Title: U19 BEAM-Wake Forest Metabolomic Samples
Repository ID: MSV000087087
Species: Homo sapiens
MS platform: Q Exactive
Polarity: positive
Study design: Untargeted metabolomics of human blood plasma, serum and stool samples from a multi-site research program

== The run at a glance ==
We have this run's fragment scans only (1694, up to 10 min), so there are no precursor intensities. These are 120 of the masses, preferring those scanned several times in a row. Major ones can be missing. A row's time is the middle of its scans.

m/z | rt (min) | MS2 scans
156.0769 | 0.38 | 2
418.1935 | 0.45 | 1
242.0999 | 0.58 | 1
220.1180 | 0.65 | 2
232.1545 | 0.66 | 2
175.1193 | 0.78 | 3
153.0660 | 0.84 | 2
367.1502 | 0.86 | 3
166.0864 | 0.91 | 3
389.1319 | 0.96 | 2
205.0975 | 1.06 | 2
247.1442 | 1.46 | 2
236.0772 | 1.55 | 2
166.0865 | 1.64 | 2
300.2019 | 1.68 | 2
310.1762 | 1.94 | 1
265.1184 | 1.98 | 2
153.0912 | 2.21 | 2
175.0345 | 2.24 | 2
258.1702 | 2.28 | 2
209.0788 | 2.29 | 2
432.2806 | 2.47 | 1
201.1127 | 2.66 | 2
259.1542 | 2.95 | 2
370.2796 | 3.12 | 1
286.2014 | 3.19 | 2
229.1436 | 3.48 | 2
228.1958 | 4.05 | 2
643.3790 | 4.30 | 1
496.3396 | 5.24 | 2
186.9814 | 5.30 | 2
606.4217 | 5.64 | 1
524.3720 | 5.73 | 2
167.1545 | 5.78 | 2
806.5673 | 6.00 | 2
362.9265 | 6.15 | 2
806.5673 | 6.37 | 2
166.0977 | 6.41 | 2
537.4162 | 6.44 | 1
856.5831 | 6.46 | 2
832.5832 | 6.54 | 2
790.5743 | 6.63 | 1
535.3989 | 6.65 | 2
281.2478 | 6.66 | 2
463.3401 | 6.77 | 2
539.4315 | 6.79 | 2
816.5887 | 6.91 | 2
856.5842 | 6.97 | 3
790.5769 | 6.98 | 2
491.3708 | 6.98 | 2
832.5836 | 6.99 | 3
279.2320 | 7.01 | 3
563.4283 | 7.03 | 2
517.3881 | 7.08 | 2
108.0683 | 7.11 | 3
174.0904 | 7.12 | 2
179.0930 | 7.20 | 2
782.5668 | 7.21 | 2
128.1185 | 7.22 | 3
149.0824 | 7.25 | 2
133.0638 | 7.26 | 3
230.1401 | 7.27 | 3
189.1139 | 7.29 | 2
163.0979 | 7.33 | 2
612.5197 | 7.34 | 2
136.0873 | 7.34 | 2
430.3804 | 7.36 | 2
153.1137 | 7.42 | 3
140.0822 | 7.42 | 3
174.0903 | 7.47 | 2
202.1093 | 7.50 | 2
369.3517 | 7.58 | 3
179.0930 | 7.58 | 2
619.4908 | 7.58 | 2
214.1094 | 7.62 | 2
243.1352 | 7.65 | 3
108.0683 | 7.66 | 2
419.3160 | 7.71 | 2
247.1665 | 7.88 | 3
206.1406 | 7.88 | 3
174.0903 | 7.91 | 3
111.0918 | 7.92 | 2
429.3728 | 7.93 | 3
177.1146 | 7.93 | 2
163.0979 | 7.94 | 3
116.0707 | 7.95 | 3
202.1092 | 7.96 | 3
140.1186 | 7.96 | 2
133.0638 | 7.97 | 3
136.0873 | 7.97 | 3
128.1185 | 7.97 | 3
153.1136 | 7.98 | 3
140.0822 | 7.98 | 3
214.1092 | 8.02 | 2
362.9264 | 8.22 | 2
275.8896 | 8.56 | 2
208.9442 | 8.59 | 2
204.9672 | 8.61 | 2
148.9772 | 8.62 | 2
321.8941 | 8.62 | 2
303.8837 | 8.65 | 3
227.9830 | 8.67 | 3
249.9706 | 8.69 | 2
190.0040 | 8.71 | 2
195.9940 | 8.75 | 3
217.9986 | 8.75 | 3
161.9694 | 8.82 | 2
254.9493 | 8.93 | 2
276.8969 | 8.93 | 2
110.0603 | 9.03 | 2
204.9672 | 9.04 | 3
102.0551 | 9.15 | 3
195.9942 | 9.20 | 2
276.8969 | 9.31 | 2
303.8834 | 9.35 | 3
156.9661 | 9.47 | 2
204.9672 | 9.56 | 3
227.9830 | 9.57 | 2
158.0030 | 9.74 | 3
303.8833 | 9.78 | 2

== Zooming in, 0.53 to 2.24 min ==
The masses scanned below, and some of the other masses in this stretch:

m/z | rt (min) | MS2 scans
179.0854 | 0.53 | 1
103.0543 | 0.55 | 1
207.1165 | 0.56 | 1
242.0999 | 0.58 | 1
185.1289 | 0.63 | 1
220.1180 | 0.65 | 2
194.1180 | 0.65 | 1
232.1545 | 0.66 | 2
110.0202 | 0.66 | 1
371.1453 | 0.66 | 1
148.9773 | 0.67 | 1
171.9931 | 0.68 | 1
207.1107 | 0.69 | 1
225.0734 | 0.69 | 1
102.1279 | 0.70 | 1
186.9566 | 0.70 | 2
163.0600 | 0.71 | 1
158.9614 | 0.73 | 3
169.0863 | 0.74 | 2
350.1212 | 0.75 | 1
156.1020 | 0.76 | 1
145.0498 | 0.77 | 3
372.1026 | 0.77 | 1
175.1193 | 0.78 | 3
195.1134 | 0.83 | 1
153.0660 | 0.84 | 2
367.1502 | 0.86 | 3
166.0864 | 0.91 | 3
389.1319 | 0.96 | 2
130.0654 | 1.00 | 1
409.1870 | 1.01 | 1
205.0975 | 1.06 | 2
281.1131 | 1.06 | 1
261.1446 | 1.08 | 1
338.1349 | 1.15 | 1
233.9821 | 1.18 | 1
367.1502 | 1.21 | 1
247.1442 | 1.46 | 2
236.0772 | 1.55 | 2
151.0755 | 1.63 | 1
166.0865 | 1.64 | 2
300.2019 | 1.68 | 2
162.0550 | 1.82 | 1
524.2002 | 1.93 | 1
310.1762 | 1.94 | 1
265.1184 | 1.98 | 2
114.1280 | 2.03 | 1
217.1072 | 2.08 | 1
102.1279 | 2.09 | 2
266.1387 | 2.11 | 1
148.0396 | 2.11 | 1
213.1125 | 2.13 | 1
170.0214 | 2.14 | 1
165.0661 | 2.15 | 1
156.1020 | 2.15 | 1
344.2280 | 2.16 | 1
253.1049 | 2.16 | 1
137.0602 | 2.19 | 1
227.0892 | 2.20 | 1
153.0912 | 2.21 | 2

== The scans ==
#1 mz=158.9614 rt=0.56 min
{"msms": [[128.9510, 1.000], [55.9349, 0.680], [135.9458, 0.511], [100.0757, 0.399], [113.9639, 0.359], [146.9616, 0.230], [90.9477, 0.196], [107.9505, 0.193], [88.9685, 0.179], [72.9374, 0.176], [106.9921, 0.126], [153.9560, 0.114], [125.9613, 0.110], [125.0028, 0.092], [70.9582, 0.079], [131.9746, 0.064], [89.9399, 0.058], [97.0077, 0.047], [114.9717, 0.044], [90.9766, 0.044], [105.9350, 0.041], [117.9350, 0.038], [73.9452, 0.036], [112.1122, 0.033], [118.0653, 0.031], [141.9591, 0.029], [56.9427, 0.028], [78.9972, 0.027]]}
Likely salt cluster ion. Confidence 0.80.

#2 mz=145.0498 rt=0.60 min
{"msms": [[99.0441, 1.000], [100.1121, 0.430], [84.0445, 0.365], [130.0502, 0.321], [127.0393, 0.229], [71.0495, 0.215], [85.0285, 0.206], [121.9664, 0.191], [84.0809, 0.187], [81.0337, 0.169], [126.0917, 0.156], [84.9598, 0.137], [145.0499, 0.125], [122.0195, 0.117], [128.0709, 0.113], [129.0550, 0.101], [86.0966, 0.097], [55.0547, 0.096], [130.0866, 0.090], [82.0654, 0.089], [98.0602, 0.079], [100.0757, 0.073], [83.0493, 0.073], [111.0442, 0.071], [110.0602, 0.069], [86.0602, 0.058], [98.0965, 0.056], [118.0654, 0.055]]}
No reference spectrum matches. No formula scored well. Mass differences fit H2O to 127.0393, CH2O2 to 99.0441, C2H4O2 to 85.0285, C2H2O3 to 71.0495. Fragments with one fitting formula: 129.0550 C6H9O3+, 127.0393 C6H7O3+, 111.0442 C6H7O2+, 110.0602 C6H8NO+, 99.0441 C5H7O2+, 85.0285 C4H5O2+, 84.0445 C4H6NO+, 83.0493 C5H7O+, 82.0654 C5H8N+, 81.0337 C5H5O+, 71.0495 C4H7O+, 55.0547 C4H7+. Often a marker: 84.0445 (glutamate or glutamine fragment); isomers are possible.

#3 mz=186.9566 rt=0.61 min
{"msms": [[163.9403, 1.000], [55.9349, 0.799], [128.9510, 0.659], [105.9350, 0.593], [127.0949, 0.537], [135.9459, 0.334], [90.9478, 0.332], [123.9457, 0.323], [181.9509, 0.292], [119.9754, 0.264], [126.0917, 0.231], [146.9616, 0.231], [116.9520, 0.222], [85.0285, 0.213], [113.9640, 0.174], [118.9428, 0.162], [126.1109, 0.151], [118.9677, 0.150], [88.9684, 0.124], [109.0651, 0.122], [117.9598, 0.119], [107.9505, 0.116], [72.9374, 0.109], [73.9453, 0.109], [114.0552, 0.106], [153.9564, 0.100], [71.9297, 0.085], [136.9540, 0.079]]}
Likely inorganic or metal-containing ion. Confidence 0.80.

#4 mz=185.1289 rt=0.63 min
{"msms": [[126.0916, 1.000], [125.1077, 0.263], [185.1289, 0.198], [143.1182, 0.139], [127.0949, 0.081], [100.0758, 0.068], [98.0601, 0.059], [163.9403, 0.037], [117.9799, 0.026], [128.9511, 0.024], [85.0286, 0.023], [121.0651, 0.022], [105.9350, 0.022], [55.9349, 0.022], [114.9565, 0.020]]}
Ion C9H17N2O2+, likely [M+H]+ of C9H16N2O2; structure open. Confidence 0.86.
Peaks: 185.1289 = precursor | 143.1182 = C7H15N2O+ loss of C2H2O | 126.0916 = C7H12NO+ loss of C2H5NO | 125.1077 = C7H13N2+ loss of C2H4O2 | 100.0758 = C5H10NO+ loss of C4H7NO | 98.0601 = C5H8NO+ loss of C4H9NO
Possible structures for C9H16N2O2 [M+H]+ (probability): N-[3-(2-oxopyrrolidin-1-yl)propyl]acetamide, CC(=O)NCCCN1CCCC1=O (0.44) | not listed (0.56)

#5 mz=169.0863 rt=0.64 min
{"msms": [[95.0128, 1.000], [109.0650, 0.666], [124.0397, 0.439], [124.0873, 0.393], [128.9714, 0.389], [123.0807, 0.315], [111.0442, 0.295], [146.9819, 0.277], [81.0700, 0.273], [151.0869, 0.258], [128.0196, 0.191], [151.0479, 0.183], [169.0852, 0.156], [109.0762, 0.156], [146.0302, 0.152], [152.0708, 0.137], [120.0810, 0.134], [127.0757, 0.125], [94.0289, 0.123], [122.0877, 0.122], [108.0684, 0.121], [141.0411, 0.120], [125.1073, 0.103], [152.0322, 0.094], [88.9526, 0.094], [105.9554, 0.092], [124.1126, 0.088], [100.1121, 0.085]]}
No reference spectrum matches. No formula scored well. Mass differences fit C2H2O to 127.0757, CH2O2 to 123.0807, C2H4O2 to 109.0650. Fragments with one fitting formula: 127.0757 C7H11O2+, 124.0873 C6H10N3+, 124.0397 C6H6NO2+, 123.0807 C8H11O+, 120.0810 C8H10N+, 111.0442 C6H7O2+, 109.0762 C6H9N2+, 109.0650 C7H9O+, 95.0128 C5H3O2+, 94.0289 C5H4NO+, 81.0700 C6H9+.

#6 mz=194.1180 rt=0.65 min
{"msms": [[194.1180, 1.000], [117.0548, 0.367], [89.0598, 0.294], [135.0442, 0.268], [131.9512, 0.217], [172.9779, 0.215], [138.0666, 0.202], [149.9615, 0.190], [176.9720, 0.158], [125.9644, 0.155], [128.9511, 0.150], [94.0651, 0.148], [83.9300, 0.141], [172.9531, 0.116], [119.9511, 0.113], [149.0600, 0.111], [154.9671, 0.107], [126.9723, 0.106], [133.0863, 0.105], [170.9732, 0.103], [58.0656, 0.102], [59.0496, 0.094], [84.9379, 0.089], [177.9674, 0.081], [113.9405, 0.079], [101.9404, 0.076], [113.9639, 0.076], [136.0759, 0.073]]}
Ion C11H16NO2+, likely [M+H]+ of C11H15NO2; structure open. Some main peaks are unassigned, so the spectrum may be mixed.

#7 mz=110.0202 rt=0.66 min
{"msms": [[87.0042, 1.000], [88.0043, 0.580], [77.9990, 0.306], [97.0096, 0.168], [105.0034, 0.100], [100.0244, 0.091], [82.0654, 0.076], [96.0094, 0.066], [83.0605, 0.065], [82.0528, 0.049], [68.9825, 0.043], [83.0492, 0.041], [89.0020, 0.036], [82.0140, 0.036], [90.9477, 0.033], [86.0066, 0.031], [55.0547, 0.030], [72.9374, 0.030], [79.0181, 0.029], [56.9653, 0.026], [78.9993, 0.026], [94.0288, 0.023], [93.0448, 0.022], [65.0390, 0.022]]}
Likely inorganic or metal-containing ion. Confidence 0.91.

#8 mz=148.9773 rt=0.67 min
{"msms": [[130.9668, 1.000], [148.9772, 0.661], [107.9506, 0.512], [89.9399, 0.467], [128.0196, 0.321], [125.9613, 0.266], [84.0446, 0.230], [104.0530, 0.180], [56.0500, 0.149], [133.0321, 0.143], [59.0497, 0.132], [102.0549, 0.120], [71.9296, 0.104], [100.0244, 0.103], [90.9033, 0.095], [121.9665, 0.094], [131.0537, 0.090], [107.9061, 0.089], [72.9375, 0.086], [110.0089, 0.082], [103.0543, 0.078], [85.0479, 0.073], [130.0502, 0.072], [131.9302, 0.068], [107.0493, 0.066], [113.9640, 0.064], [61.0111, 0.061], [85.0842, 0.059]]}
Likely inorganic or metal-containing ion. Confidence 0.80.

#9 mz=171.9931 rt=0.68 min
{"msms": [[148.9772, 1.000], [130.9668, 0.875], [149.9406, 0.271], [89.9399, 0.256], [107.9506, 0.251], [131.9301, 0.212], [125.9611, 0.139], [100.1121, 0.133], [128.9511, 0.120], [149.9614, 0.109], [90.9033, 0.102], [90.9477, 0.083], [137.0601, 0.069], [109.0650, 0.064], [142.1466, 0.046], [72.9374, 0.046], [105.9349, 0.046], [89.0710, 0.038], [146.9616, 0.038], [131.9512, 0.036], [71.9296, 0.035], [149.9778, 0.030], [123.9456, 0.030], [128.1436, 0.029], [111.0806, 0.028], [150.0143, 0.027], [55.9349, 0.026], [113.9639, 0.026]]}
Likely inorganic or metal-containing ion. Confidence 0.80.

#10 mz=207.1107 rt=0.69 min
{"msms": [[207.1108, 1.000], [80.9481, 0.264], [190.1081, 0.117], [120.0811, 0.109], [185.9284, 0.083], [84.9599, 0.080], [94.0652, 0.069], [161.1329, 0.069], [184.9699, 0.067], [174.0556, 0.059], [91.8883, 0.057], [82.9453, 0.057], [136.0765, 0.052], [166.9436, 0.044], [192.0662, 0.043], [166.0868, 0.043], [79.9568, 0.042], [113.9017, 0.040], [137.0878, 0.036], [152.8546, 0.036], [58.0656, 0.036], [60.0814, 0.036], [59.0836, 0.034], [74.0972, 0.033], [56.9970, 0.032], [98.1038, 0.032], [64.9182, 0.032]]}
Comes out with scan 4, and the two masses fit one molecule, C9H16N2O2, as [M+H]+ there and [M+Na]+ here. Going by this scan only: Likely inorganic or metal-containing ion. This scan alone may not settle the call. Confidence 0.78.

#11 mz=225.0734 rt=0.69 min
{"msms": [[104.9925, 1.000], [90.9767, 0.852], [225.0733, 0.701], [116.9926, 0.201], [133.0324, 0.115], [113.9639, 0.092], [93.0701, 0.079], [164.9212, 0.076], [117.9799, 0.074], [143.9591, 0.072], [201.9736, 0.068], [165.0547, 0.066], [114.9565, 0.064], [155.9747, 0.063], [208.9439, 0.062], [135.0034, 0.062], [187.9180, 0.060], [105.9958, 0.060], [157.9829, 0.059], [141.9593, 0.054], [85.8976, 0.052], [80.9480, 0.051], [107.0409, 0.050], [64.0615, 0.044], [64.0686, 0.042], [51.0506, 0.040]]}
Ion formula C9H14NaO5+; adduct and structure open. This ion alone may not settle the call. Some main peaks are unassigned, so the spectrum may be mixed.

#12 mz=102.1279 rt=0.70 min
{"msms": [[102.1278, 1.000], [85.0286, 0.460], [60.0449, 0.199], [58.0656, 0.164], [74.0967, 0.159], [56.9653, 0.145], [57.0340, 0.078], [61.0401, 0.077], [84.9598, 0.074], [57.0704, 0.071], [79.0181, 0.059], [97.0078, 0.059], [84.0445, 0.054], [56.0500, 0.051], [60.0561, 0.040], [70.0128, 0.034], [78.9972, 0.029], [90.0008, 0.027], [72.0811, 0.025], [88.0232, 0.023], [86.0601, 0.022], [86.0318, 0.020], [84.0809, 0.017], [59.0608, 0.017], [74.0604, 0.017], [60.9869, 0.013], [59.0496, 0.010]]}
Ion C6H16N+, likely [M+H]+ of C6H15N; structure open.

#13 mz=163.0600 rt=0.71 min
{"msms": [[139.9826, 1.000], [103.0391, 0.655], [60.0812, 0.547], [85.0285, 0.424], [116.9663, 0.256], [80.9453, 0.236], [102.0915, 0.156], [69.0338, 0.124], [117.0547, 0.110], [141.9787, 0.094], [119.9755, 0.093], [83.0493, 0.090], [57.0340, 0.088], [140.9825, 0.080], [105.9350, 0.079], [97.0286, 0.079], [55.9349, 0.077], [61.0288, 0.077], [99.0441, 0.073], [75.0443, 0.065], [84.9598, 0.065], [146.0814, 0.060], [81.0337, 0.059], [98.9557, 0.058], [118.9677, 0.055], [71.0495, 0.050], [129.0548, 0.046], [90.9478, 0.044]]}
Ion formula C6H11O5+; adduct and structure open.

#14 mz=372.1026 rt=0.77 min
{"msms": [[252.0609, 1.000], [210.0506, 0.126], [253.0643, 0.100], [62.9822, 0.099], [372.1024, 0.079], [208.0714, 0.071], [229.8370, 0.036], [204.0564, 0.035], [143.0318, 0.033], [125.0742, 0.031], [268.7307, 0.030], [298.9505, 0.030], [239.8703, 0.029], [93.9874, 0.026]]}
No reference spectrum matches. Candidate ion formulas, none certain: C18H18N3O4S+, score 0.10. Mass differences fit C6H10O5 to 210.0506.

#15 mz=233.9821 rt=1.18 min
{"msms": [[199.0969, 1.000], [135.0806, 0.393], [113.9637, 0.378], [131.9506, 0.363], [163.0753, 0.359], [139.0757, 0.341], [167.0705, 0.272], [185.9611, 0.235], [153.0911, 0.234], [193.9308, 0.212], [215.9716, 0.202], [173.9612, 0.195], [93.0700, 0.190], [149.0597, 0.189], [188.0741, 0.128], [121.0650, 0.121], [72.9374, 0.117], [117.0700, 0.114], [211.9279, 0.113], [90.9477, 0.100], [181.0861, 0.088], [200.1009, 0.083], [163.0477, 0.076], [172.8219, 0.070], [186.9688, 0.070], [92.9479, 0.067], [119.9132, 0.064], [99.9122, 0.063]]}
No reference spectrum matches. No formula scored well. Mass differences fit H2O to 215.9716, C2H4O2 to 173.9612.

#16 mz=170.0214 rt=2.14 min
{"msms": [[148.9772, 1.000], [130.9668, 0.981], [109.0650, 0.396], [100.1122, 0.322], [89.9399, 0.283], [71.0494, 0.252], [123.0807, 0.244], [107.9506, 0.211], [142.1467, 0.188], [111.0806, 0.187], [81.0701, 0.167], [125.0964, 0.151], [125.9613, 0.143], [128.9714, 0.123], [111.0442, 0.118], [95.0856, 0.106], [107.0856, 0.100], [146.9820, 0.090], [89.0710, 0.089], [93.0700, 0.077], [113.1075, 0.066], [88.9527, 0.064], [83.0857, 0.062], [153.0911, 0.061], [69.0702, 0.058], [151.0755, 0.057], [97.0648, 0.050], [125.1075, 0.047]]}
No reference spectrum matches. No formula scored well.

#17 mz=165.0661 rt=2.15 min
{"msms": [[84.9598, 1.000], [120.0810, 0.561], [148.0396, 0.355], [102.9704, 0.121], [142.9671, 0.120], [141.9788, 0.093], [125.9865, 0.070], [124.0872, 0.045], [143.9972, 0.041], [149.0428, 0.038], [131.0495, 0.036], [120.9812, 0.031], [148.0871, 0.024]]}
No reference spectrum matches. No formula scored well. Mass differences fit NH3 to 148.0396.

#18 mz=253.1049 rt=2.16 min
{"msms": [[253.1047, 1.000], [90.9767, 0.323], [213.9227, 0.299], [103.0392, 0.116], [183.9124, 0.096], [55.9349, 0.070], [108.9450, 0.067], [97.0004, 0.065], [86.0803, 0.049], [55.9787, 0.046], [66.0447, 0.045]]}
Ion formula C11H18NaO5+; adduct and structure open. This ion alone may not settle the call.

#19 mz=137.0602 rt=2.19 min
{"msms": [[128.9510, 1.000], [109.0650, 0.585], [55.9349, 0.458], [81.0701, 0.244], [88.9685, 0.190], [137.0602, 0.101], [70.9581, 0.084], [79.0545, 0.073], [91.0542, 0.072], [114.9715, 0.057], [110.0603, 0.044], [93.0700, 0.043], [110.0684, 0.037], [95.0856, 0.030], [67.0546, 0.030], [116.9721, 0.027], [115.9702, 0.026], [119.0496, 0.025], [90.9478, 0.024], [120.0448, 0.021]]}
Ion formula C8H9O2+; adduct and structure open. Some main peaks are unassigned, so the spectrum may be mixed.

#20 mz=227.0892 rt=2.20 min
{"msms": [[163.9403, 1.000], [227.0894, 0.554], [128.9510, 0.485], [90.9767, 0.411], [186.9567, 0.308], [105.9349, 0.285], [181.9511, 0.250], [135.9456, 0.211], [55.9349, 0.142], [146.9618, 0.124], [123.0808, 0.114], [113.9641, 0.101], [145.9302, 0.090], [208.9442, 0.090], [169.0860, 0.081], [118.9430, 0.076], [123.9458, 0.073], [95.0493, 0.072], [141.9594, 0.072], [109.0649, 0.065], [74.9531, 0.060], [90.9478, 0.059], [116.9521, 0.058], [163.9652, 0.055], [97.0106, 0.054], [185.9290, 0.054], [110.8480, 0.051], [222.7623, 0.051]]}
Likely inorganic or metal-containing ion. Confidence 0.80.

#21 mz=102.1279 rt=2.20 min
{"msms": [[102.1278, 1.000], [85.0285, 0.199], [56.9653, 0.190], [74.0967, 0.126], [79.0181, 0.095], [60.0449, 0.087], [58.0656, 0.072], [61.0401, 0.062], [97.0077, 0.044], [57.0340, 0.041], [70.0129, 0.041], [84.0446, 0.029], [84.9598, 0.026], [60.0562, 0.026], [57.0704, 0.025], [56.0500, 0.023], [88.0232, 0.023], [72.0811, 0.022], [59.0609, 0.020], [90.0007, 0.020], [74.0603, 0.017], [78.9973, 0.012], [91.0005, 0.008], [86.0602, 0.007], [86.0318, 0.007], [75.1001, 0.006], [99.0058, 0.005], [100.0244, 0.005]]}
Ion C6H16N+, likely [M+H]+ of C6H15N; structure open.

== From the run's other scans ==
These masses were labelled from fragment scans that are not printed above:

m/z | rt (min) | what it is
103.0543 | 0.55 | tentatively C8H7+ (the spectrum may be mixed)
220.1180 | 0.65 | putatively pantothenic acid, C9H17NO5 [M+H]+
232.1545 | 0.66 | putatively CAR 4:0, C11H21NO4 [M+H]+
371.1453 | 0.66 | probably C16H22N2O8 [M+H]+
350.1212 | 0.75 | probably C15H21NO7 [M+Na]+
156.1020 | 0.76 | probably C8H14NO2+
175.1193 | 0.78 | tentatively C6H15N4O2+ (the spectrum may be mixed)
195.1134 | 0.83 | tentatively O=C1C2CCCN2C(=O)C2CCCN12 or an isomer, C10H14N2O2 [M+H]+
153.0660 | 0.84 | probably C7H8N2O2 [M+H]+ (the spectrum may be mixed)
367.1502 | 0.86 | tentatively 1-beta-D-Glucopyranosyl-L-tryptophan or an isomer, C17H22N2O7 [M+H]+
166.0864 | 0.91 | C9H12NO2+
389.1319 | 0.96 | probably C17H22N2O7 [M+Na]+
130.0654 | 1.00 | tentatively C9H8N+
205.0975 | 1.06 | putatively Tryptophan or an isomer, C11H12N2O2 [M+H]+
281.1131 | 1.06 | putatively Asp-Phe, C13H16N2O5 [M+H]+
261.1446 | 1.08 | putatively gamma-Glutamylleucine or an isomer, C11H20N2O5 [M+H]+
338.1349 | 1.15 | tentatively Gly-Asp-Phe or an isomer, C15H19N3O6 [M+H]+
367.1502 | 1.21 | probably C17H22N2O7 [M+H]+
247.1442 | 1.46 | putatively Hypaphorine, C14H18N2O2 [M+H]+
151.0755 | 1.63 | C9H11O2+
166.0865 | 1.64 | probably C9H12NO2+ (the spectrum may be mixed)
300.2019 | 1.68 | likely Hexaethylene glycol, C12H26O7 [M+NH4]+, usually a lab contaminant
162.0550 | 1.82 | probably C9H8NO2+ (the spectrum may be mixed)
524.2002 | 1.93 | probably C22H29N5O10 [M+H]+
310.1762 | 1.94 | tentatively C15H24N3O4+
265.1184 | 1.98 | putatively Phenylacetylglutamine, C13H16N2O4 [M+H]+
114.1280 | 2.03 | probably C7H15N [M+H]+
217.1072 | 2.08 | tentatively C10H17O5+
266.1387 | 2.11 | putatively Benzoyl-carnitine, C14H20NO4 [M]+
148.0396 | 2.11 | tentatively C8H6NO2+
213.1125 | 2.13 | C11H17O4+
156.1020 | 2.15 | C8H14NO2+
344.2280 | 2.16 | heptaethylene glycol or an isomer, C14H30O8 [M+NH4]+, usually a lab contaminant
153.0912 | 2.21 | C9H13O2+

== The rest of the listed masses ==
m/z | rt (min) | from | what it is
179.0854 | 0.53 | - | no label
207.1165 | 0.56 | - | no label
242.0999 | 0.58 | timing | probably [M+Na]+ of the molecule that gives 220.1180 (putatively pantothenic acid)
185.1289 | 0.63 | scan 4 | probably C9H16N2O2 [M+H]+
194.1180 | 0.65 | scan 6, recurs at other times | probably C11H15NO2 [M+H]+ (the spectrum may be mixed) (perhaps background, or a peak's tail)
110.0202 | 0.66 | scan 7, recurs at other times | probably an inorganic or metal-containing ion (perhaps background, or a peak's tail)
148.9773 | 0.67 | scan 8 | probably an inorganic or metal-containing ion
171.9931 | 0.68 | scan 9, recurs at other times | probably an inorganic or metal-containing ion (perhaps background, or a peak's tail)
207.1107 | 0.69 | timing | probably [M+Na]+ of the molecule that gives 185.1289 (C9H16N2O2)
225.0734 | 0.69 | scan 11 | probably C9H14NaO5+ (the spectrum may be mixed)
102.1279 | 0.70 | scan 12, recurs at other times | probably C6H15N [M+H]+ (perhaps background, or a peak's tail)
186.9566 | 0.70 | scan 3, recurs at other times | probably an inorganic or metal-containing ion (perhaps background, or a peak's tail)
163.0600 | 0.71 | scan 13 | probably C6H11O5+
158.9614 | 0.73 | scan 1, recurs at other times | probably a salt cluster ion (perhaps background, or a peak's tail)
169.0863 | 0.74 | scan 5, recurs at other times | no label (perhaps background, or a peak's tail)
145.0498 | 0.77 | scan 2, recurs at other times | no label (perhaps background, or a peak's tail)
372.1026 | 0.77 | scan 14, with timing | probably [M+2Na-H]+ of the molecule that gives 350.1212 (C15H21NO7)
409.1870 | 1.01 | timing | probably [2M+H]+ of the molecule that gives 205.0975 (putatively Tryptophan or an isomer)
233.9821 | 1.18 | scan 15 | no label
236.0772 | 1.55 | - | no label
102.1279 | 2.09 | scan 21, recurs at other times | probably C6H15N [M+H]+ (perhaps background, or a peak's tail)
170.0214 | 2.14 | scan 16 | no label
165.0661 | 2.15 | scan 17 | no label
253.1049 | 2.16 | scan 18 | probably C11H18NaO5+
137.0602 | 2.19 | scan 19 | probably C8H9O2+ (the spectrum may be mixed)
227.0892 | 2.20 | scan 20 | probably an inorganic or metal-containing ion

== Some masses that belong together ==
- At 0.63 min, 2 masses probably come from one molecule, C9H16N2O2: 185.1289 [M+H]+ and 207.1107 [M+Na]+.
- At 0.65 min, 2 masses probably come from one molecule, putatively pantothenic acid (C9H17NO5): 220.1180 [M+H]+ and 242.0999 [M+Na]+.
- At 0.75 min, 2 masses probably come from one molecule, C15H21NO7: 350.1212 [M+Na]+ and 372.1026 [M+2Na-H]+.
- At 1.06 min, 2 masses probably come from one molecule, putatively Tryptophan or an isomer (C11H12N2O2): 205.0975 [M+H]+ and 409.1870 [2M+H]+.